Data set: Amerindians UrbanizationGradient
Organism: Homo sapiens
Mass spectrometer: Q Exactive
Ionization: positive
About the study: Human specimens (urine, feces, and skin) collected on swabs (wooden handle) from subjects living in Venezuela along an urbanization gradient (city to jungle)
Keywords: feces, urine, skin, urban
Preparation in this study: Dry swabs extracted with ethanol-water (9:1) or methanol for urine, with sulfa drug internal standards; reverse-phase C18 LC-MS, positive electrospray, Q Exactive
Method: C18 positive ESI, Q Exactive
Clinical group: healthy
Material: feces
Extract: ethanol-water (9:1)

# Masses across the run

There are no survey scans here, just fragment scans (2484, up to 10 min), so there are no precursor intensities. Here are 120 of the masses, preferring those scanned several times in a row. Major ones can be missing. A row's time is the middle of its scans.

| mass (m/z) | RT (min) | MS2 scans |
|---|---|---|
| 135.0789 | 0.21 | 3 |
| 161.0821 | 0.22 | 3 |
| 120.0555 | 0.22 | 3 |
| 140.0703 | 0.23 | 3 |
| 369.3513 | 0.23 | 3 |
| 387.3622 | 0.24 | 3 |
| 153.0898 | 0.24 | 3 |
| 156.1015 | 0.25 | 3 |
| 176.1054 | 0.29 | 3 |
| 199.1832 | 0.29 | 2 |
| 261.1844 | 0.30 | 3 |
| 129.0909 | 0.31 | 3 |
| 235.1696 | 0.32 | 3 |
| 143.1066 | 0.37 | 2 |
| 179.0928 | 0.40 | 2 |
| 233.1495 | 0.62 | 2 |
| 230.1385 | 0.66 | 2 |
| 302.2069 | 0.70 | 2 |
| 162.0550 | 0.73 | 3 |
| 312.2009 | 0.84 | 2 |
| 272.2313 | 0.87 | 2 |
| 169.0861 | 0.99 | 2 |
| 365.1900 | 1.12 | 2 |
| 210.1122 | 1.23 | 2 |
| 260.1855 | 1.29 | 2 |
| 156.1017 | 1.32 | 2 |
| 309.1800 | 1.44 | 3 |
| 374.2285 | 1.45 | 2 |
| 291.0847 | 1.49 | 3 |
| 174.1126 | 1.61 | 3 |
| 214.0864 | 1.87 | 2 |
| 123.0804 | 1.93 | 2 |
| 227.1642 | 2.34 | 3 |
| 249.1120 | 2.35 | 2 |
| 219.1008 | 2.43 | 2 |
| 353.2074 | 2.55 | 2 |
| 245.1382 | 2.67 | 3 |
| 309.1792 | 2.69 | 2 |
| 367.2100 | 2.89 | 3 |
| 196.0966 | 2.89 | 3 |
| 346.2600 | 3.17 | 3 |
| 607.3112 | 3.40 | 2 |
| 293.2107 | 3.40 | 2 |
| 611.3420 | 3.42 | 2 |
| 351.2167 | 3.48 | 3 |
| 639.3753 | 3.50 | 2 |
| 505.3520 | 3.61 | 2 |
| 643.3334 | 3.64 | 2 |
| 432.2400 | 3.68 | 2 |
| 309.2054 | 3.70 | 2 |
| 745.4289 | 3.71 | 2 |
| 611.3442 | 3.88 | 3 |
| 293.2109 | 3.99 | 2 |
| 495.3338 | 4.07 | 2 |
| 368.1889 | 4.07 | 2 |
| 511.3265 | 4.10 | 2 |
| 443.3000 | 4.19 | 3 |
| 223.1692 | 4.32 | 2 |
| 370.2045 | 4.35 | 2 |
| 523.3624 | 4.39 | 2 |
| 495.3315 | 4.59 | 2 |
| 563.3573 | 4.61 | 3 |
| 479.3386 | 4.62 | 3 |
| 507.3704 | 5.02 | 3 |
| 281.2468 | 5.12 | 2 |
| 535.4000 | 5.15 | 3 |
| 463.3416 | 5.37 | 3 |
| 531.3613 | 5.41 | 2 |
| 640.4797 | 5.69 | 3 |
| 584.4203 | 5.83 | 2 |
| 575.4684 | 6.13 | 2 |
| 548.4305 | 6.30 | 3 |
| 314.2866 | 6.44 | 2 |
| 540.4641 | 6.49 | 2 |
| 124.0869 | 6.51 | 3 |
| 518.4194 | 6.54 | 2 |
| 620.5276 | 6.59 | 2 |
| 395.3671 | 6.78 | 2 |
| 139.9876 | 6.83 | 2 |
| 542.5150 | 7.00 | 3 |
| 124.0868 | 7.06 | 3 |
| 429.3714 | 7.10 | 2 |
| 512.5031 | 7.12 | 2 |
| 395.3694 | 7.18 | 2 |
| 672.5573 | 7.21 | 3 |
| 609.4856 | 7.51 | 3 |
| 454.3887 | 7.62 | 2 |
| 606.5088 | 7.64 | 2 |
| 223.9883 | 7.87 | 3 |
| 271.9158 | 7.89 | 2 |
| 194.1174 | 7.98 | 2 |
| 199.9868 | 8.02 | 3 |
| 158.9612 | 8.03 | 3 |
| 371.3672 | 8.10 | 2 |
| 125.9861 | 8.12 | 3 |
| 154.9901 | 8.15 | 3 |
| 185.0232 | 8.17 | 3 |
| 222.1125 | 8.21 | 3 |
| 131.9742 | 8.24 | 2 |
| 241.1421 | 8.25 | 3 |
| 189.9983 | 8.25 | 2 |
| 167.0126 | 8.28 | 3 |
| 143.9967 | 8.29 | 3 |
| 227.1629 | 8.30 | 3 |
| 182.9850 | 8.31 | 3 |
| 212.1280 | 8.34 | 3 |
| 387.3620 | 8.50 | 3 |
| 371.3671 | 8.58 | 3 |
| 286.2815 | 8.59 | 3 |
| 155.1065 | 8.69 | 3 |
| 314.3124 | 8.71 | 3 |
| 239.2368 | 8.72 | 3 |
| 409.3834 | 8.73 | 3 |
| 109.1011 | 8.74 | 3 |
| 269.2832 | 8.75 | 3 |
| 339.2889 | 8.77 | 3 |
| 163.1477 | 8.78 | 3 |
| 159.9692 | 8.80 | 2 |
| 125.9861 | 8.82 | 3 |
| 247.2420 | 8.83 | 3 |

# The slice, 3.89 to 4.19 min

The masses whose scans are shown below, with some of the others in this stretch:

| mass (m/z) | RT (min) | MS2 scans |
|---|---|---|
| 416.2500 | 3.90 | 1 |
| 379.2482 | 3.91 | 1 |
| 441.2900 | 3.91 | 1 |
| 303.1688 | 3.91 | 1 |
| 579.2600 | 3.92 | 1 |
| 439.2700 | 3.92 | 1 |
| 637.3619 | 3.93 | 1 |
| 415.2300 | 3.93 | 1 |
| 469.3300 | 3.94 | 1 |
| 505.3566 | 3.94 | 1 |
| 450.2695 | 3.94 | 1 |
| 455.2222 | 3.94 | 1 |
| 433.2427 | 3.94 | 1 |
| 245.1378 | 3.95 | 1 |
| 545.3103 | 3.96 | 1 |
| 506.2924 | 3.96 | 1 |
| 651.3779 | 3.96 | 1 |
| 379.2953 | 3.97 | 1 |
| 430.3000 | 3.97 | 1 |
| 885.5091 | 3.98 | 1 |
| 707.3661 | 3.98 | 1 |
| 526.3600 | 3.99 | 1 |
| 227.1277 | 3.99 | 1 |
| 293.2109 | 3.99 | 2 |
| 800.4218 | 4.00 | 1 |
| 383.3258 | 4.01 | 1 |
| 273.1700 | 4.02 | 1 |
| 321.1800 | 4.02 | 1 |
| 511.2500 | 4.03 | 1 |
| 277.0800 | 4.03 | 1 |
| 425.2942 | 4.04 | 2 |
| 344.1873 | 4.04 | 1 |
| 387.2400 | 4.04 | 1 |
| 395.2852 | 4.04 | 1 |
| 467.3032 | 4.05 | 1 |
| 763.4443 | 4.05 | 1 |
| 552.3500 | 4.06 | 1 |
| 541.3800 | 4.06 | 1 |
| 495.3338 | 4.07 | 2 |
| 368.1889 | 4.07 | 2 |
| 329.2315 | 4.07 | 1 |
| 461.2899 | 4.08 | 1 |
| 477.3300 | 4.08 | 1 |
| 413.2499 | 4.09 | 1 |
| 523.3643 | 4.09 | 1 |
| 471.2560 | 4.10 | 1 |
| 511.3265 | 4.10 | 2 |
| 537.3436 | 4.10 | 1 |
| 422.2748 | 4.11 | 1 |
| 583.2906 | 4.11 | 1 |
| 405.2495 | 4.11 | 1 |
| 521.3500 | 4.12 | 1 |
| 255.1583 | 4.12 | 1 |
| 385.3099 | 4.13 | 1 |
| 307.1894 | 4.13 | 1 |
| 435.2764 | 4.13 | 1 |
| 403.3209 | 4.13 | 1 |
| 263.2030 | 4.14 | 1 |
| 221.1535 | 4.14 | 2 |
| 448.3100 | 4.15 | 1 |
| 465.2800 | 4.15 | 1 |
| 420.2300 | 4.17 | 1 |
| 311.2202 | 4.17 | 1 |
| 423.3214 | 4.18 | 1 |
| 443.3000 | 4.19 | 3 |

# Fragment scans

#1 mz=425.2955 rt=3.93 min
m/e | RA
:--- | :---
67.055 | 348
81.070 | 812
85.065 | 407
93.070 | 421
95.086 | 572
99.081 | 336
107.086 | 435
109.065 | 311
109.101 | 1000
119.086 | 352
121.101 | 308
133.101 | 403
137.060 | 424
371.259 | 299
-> By mass alone: 119.086 C9H11+, 109.101 C8H13+, 107.086 C8H11+, 95.086 C7H11+, 93.070 C7H9+, 81.070 C6H9+, 67.055 C5H7+. Tentative formulas, best first: C22H41N4O2S+ 0.08.

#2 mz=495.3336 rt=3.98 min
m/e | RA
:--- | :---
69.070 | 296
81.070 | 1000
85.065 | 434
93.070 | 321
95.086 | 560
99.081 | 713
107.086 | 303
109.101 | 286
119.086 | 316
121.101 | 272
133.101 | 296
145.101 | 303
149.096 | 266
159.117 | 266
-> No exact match. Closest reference: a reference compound, CC(CC(O)C(C)(O)C1CCC2(O)C3=CC(=O)C4CC(O)C(O)CC4(C)C3CCC12C)C(C)(O)CO ([M+H]+ 511.3265), shifted by -15.9949 (-O). Ion C28H47O7+, neutral C28H46O7. The formula is firmer than the structure.
Annotated peaks: 69.070: C5H9+; 81.070: C6H9+; 85.065: C5H9O+; 93.070: C7H9+; 95.086: C7H11+; 99.081: C6H11O+; 107.086: C8H11+; 109.101: C8H13+; 119.086: C9H11+; 145.101: C11H13+; 149.096: C10H13O+; 159.117: C12H15+

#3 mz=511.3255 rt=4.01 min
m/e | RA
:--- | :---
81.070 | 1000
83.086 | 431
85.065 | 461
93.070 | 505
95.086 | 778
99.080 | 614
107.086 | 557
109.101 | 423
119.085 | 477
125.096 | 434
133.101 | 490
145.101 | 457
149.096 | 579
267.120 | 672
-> Tentative composition C28H47O8+. This scan alone may not settle the call. Confidence 0.66.
Annotated peaks: 81.070: C6H9+; 83.086: C6H11+; 85.065: C5H9O+; 93.070: C7H9+; 95.086: C7H11+; 99.080: C6H11O+; 107.086: C8H11+; 109.101: C8H13+; 119.085: C9H11+; 125.096: C8H13O+; 145.101: C11H13+; 149.096: C10H13O+

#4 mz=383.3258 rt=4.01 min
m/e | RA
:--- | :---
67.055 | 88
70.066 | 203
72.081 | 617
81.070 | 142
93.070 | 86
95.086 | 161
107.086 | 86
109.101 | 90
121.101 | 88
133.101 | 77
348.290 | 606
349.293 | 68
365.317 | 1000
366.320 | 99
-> C22H43N2O3+; most likely C22H42N2O3 as [M+H]+. No structure assigned. Confidence 0.97.
Annotated peaks: 67.055: C5H7+; 70.066: C4H8N+; 72.081: C4H10N+; 81.070: C6H9+; 93.070: C7H9+; 95.086: C7H11+; 107.086: C8H11+; 109.101: C8H13+; 348.290: C22H38NO2+ (loss of H2O + NH3); 365.317: C22H41N2O2+ (loss of H2O)

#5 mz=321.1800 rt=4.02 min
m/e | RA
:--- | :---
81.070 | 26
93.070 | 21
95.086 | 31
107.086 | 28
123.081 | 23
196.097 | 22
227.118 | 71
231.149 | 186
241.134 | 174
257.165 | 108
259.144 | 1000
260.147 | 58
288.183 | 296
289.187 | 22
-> Tentative composition C17H25N2O4+. Confidence 0.53.
Annotated peaks: 227.118: C14H15N2O+; 231.149: C14H19N2O+ (loss of C3H6O3); 241.134: C15H17N2O+; 257.165: C16H21N2O+ (loss of CH2O2 + H2O); 259.144: C15H19N2O2+ (loss of C2H6O2)

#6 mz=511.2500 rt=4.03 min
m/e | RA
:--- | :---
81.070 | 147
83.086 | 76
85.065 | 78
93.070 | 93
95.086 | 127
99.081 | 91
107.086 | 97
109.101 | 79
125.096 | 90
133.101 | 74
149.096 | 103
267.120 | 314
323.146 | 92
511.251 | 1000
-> Tentative composition C24H40NaO10+. This scan alone may not settle the call. Confidence 0.69.
Annotated peaks: 81.070: C6H9+; 83.086: C6H11+; 85.065: C5H9O+; 93.070: C7H9+; 95.086: C7H11+; 99.081: C6H11O+; 107.086: C8H11+; 109.101: C8H13+; 125.096: C8H13O+; 149.096: C10H13O+; 267.120: C12H20NaO5+; 323.146: C15H24NaO6+; 511.251: C24H40NaO10+ (precursor)

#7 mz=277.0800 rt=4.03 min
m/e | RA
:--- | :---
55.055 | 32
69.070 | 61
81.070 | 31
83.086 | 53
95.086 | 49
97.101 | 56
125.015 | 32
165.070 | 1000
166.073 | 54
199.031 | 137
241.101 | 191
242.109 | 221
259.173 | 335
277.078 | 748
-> Tentative composition C19H14Cl+. Confidence 0.79.
Annotated peaks: 165.070: C13H9+; 199.031: C13H8Cl+ (loss of C6H6); 241.101: C19H13+ (loss of HCl); 242.109: C19H14+•; 277.078: C19H14Cl+ (precursor)

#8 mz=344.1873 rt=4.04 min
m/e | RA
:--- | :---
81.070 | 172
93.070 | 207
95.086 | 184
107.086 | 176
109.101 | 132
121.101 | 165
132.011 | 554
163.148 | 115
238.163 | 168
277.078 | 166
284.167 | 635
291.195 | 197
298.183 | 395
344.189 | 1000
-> Tentative composition C17H30NO4S+. This scan alone may not settle the call. Confidence 0.84.
Annotated peaks: 81.070: C6H9+; 93.070: C7H9+; 95.086: C7H11+; 107.086: C8H11+; 109.101: C8H13+; 132.011: C4H6NO2S+; 163.148: C12H19+; 238.163: C14H24NS+; 284.167: C15H26NO2S+ (loss of C2H4O2); 298.183: C16H28NO2S+ (loss of CH2O2); 344.189: C17H30NO4S+ (precursor)

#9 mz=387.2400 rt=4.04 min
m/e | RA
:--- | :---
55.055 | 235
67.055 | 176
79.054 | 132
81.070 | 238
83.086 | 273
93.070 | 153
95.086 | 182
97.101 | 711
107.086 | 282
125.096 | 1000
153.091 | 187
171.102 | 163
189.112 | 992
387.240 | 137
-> Tentative composition C20H35O7+. Confidence 0.76.
Annotated peaks: 55.055: C4H7+; 67.055: C5H7+; 79.054: C6H7+; 81.070: C6H9+; 83.086: C6H11+; 93.070: C7H9+; 95.086: C7H11+; 97.101: C7H13+; 107.086: C8H11+; 125.096: C8H13O+; 153.091: C9H13O2+; 171.102: C9H15O3+; 189.112: C9H17O4+; 387.240: C20H35O7+ (precursor)

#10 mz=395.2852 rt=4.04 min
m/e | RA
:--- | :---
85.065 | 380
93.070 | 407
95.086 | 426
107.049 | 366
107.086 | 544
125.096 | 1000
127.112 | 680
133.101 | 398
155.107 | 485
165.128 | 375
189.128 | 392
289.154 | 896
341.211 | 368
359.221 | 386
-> By mass alone: 107.086 C8H11+, 95.086 C7H11+, 93.070 C7H9+.

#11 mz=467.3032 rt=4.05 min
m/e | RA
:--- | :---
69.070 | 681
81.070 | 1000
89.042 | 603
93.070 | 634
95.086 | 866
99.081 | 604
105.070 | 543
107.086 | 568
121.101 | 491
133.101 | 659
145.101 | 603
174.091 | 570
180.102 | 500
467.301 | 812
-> Tentative composition C26H43O7+. Confidence 0.81.
Annotated peaks: 69.070: C5H9+; 81.070: C6H9+; 93.070: C7H9+; 95.086: C7H11+; 99.081: C6H11O+; 105.070: C8H9+; 107.086: C8H11+; 145.101: C11H13+; 467.301: C26H43O7+ (precursor)

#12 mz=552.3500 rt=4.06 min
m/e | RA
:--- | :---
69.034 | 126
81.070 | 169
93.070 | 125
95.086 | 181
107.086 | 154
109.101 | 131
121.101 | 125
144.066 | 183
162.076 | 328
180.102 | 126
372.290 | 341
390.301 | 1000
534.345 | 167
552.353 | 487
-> Ion formula C30H50NO8+; adduct and structure open. Confidence 0.91.
Annotated peaks: 69.034: C4H5O+; 81.070: C6H9+; 93.070: C7H9+; 95.086: C7H11+; 107.086: C8H11+; 109.101: C8H13+; 144.066: C6H10NO3+; 162.076: C6H12NO4+; 180.102: C10H14NO2+; 372.290: C24H38NO2+; 390.301: C24H40NO3+; 534.345: C30H48NO7+ (loss of H2O); 552.353: C30H50NO8+ (precursor)

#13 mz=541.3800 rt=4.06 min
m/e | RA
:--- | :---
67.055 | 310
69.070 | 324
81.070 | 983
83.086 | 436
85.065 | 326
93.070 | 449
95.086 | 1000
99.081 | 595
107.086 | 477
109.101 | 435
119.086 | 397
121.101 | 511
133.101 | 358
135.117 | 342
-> By mass alone: 119.086 C9H11+, 109.101 C8H13+, 107.086 C8H11+, 95.086 C7H11+, 93.070 C7H9+, 83.086 C6H11+, 81.070 C6H9+, 69.070 C5H9+, 67.055 C5H7+.

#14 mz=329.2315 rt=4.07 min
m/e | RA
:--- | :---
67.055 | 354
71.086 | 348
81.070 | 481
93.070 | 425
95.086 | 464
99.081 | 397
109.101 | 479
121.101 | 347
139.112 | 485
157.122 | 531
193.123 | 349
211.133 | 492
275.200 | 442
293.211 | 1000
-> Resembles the [M+H]+ spectrum of FA 18:1;O2 (m/z 315.2530); the precursor differs by +O -H2. Ion C18H33O5+, neutral C18H32O5. The link is tentative.
Annotated peaks: 67.055: C5H7+; 71.086: C5H11+; 81.070: C6H9+; 93.070: C7H9+; 95.086: C7H11+; 109.101: C8H13+; 139.112: C9H15O+; 275.200: C18H27O2+ (loss of 3 H2O); 293.211: C18H29O3+ (loss of 2 H2O)

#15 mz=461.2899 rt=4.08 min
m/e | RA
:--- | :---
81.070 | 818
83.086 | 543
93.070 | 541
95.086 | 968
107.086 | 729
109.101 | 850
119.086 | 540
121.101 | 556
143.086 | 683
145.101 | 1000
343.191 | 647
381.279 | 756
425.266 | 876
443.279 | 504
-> Tentative composition C27H41O6+. Confidence 0.80.
Annotated peaks: 81.070: C6H9+; 83.086: C6H11+; 93.070: C7H9+; 95.086: C7H11+; 107.086: C8H11+; 109.101: C8H13+; 119.086: C9H11+; 143.086: C11H11+; 145.101: C11H13+; 343.191: C21H27O4+; 381.279: C26H37O2+ (loss of CH4O4); 425.266: C27H37O4+ (loss of 2 H2O); 443.279: C27H39O5+ (loss of H2O)

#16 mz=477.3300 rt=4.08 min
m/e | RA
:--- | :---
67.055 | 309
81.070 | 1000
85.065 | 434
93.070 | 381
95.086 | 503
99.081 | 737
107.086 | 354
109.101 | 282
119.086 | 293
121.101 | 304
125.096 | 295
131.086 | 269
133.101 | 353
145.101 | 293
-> By mass alone: 145.101 C11H13+, 131.086 C10H11+, 119.086 C9H11+, 109.101 C8H13+, 107.086 C8H11+, 95.086 C7H11+, 93.070 C7H9+, 81.070 C6H9+, 67.055 C5H7+. Tentative formulas, best first: C27H45N2O5+ 0.12.

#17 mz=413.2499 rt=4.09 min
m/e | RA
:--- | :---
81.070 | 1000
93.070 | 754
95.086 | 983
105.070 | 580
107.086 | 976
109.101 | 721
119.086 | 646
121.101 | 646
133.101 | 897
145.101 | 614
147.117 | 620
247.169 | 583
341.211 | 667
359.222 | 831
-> Tentative composition C22H37O7+. This ion alone may not settle the call. Confidence 0.61.
Annotated peaks: 81.070: C6H9+; 93.070: C7H9+; 95.086: C7H11+; 105.070: C8H9+; 107.086: C8H11+; 109.101: C8H13+; 119.086: C9H11+; 145.101: C11H13+; 147.117: C11H15+; 247.169: C16H23O2+; 341.211: C22H29O3+; 359.222: C22H31O4+ (loss of 3 H2O)

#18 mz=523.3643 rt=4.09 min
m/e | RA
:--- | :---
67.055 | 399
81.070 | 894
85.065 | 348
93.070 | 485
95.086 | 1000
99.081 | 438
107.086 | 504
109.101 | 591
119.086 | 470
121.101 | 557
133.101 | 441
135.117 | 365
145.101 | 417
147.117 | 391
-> By mass alone: 147.117 C11H15+, 145.101 C11H13+, 119.086 C9H11+, 109.101 C8H13+, 107.086 C8H11+, 95.086 C7H11+, 93.070 C7H9+, 81.070 C6H9+, 67.055 C5H7+.

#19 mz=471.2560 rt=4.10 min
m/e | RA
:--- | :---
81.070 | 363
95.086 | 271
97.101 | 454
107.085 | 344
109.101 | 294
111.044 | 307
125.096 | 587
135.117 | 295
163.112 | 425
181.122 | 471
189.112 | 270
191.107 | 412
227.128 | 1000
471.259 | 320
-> Tentative composition C24H39O9+. Confidence 0.88.
Annotated peaks: 81.070: C6H9+; 95.086: C7H11+; 97.101: C7H13+; 107.085: C8H11+; 109.101: C8H13+; 111.044: C6H7O2+; 125.096: C8H13O+; 163.112: C11H15O+; 181.122: C11H17O2+; 189.112: C9H17O4+; 191.107: C12H15O2+; 227.128: C12H19O4+; 471.259: C24H39O9+ (precursor)

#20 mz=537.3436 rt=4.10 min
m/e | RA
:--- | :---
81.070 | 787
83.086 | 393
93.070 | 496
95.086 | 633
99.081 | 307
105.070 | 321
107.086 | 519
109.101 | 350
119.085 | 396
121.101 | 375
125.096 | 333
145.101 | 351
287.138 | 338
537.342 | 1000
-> By mass alone: 145.101 C11H13+, 119.085 C9H11+, 109.101 C8H13+, 107.086 C8H11+, 105.070 C8H9+, 95.086 C7H11+, 93.070 C7H9+, 83.086 C6H11+, 81.070 C6H9+.

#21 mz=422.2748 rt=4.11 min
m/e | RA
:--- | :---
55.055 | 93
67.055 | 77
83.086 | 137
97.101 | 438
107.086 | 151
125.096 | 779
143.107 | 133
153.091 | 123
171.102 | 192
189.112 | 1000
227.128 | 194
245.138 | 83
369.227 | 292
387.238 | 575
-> Tentative composition C20H40NO8+.
Annotated peaks: 55.055: C4H7+; 67.055: C5H7+; 83.086: C6H11+; 97.101: C7H13+; 107.086: C8H11+; 125.096: C8H13O+; 143.107: C8H15O2+; 153.091: C9H13O2+; 171.102: C9H15O3+; 189.112: C9H17O4+; 227.128: C12H19O4+; 245.138: C12H21O5+; 369.227: C20H33O6+ (loss of 2 H2O + NH3); 387.238: C20H35O7+ (loss of H2O + NH3)

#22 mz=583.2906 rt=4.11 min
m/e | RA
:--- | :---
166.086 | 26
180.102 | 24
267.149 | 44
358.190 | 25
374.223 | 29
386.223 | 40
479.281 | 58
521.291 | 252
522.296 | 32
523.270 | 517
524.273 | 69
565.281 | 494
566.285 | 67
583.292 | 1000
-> C34H39N4O5+; most likely C34H38N4O5 as [M+H]+. No structure assigned. Confidence 0.82.
Annotated peaks: 166.086: C9H12NO2+; 180.102: C10H14NO2+; 267.149: C17H19N2O+; 358.190: C23H24N3O+; 374.223: C24H28N3O+; 386.223: C25H28N3O+; 521.291: C33H37N4O2+ (loss of CH2O3); 523.270: C32H35N4O3+ (loss of C2H4O2); 565.281: C34H37N4O4+ (loss of H2O); 583.292: C34H39N4O5+ (precursor)

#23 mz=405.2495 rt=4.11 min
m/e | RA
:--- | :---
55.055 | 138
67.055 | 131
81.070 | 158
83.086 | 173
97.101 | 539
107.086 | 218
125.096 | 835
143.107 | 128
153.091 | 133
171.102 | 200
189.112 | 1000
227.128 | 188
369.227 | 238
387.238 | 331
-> Tentative composition C20H37O8+.
Annotated peaks: 55.055: C4H7+; 67.055: C5H7+; 81.070: C6H9+; 83.086: C6H11+; 97.101: C7H13+; 107.086: C8H11+; 125.096: C8H13O+; 143.107: C8H15O2+; 153.091: C9H13O2+; 171.102: C9H15O3+; 189.112: C9H17O4+; 227.128: C12H19O4+; 369.227: C20H33O6+ (loss of 2 H2O); 387.238: C20H35O7+ (loss of H2O)

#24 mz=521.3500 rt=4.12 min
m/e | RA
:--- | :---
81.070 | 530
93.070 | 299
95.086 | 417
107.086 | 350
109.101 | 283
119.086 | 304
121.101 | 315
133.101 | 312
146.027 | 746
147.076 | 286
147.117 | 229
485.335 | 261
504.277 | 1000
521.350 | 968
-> Tentative composition C30H49O7+. This ion alone may not settle the call. Confidence 0.81.
Annotated peaks: 81.070: C6H9+; 93.070: C7H9+; 95.086: C7H11+; 107.086: C8H11+; 109.101: C8H13+; 119.086: C9H11+; 147.117: C11H15+; 521.350: C30H49O7+ (precursor)

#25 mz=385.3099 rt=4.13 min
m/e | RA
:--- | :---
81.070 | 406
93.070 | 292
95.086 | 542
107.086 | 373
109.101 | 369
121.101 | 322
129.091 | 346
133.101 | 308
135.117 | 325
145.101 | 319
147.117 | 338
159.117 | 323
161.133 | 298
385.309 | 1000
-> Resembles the [M+H-H2O]+ spectrum of 24-oxocholesterol (LMST01010133) (CC(C)C(=O)CCC(C)C1CCC2C3CC=C4CC(O)CCC4(C)C3CCC12C, m/z 383.3308); the precursor differs by +O -CH2. Ion formula C26H41O2+. The formula is firmer than the structure.
Annotated peaks: 81.070: C6H9+; 93.070: C7H9+; 95.086: C7H11+; 107.086: C8H11+; 109.101: C8H13+; 129.091: C7H13O2+; 145.101: C11H13+; 147.117: C11H15+; 159.117: C12H15+; 161.133: C12H17+; 385.309: C26H41O2+ (precursor)

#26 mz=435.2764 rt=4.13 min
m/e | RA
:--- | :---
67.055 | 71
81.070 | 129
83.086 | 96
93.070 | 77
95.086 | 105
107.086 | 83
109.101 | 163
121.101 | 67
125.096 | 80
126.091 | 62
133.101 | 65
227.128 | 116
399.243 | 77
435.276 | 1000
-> By mass alone: 109.101 C8H13+, 107.086 C8H11+, 95.086 C7H11+, 93.070 C7H9+, 83.086 C6H11+, 81.070 C6H9+, 67.055 C5H7+.

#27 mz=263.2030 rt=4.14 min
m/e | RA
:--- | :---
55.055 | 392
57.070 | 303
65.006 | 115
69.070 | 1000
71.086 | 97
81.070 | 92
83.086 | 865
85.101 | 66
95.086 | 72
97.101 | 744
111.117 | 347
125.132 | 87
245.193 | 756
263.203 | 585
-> C14H31O2S+; most likely C14H30O2S as [M+H]+. No structure assigned. Confidence 0.94.
Annotated peaks: 55.055: C4H7+; 57.070: C4H9+; 65.006: CH5OS+; 69.070: C5H9+; 71.086: C5H11+; 81.070: C6H9+; 83.086: C6H11+; 85.101: C6H13+; 95.086: C7H11+; 97.101: C7H13+; 111.117: C8H15+; 125.132: C9H17+; 245.193: C14H29OS+ (loss of H2O); 263.203: C14H31O2S+ (precursor)

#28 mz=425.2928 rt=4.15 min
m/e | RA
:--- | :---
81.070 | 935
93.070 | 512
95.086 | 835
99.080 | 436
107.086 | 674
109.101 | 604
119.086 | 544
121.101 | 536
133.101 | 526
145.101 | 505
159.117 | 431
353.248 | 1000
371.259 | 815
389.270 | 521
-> Tentative composition C24H41O6+. This ion alone may not settle the call. Confidence 0.85.
Annotated peaks: 81.070: C6H9+; 93.070: C7H9+; 95.086: C7H11+; 99.080: C6H11O+; 107.086: C8H11+; 109.101: C8H13+; 119.086: C9H11+; 145.101: C11H13+; 159.117: C12H15+; 353.248: C24H33O2+; 371.259: C24H35O3+ (loss of 3 H2O); 389.270: C24H37O4+ (loss of 2 H2O)

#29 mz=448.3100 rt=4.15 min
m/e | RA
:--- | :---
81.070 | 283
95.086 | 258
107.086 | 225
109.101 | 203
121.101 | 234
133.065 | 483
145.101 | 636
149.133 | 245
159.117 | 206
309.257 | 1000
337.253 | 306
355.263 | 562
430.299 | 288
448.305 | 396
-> Mass differences fit H2O to 430.299. By mass alone: 159.117 C12H15+, 149.133 C11H17+, 145.101 C11H13+, 109.101 C8H13+, 107.086 C8H11+, 95.086 C7H11+, 81.070 C6H9+.

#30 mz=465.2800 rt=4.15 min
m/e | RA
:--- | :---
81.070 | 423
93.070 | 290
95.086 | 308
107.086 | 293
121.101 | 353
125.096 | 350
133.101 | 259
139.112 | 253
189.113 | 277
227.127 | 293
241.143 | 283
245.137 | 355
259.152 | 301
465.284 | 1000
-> By mass alone: 107.086 C8H11+, 95.086 C7H11+, 93.070 C7H9+, 81.070 C6H9+. Tentative formulas, best first: C21H41N2O9+ 0.14. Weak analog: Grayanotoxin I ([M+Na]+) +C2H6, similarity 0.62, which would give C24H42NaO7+.

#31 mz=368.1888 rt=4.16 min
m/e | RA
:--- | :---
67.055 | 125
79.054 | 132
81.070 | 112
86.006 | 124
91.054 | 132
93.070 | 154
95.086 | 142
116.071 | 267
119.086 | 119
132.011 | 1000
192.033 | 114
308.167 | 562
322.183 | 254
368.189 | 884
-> C19H30NO4S+; most likely C19H29NO4S as [M+H]+. No structure assigned. Confidence 0.91.
Annotated peaks: 67.055: C5H7+; 79.054: C6H7+; 81.070: C6H9+; 86.006: C3H4NS+; 91.054: C7H7+; 93.070: C7H9+; 95.086: C7H11+; 116.071: C5H10NO2+; 119.086: C9H11+; 132.011: C4H6NO2S+; 192.033: C6H10NO4S+; 308.167: C17H26NO2S+ (loss of C2H4O2); 322.183: C18H28NO2S+ (loss of CH2O2); 368.189: C19H30NO4S+ (precursor)

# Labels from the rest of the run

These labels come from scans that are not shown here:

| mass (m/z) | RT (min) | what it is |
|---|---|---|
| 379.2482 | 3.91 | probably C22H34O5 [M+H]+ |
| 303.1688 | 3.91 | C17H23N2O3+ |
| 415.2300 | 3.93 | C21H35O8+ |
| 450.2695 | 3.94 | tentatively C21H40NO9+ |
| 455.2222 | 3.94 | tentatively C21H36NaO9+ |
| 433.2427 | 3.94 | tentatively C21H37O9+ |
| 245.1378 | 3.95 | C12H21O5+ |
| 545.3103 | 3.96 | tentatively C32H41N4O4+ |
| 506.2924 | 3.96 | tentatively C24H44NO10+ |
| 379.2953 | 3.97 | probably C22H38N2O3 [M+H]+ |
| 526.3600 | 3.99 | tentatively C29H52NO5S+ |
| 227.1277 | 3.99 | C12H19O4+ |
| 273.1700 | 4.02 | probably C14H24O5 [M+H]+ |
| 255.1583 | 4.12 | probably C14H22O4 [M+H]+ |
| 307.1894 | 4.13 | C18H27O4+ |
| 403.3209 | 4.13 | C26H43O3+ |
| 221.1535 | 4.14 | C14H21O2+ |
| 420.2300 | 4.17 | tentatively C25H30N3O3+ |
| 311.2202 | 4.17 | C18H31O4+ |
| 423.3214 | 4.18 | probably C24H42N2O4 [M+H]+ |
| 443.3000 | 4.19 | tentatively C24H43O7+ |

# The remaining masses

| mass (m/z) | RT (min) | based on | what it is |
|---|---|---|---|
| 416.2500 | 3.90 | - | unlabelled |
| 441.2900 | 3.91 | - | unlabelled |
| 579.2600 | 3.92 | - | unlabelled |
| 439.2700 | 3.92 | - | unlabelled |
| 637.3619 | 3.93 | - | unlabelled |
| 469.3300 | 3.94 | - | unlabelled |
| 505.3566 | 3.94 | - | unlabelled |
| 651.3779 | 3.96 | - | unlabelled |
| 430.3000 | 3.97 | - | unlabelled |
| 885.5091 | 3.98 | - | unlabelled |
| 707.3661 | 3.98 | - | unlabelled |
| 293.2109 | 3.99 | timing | probably [M+H-2H2O]+ of the molecule that gives 329.2315 (C18H32O5) |
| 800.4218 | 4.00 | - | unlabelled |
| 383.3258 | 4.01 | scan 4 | probably C22H42N2O3 [M+H]+ |
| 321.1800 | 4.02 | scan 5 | tentatively C17H25N2O4+ |
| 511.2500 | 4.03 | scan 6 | tentatively C24H40NaO10+ |
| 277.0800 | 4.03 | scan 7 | tentatively C19H14Cl+ |
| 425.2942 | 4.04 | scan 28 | tentatively C24H41O6+ |
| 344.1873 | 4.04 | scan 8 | tentatively C17H30NO4S+ |
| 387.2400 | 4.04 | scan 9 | tentatively C20H35O7+ |
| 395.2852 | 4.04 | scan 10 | unlabelled |
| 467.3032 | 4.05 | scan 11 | tentatively C26H43O7+ |
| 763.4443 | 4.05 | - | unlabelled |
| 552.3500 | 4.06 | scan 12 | C30H50NO8+ |
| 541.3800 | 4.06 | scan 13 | unlabelled |
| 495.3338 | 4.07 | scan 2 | probably C28H46O7 [M+H]+ |
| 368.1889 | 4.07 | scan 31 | probably C19H29NO4S [M+H]+ |
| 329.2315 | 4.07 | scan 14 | probably C18H32O5 [M+H]+ |
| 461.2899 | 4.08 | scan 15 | tentatively C27H41O6+ |
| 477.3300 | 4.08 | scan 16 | unlabelled |
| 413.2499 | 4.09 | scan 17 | tentatively C22H37O7+ |
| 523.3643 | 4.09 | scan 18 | unlabelled |
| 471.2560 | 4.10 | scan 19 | tentatively C24H39O9+ |
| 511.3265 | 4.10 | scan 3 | tentatively C28H47O8+ |
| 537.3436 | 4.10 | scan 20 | unlabelled |
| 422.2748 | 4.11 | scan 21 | tentatively C20H40NO8+ |
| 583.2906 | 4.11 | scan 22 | probably C34H38N4O5 [M+H]+ |
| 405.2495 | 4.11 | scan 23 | tentatively C20H37O8+ |
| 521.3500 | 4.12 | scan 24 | tentatively C30H49O7+ |
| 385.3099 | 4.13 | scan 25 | C26H41O2+ |
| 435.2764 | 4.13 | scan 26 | unlabelled |
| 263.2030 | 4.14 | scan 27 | probably C14H30O2S [M+H]+ |
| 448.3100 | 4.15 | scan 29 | unlabelled |
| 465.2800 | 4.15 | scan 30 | unlabelled |

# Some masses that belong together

- At 4.07 min, 2 masses probably come from one molecule, C18H32O5: 329.2315 [M+H]+ and 293.2109 [M+H-2H2O]+.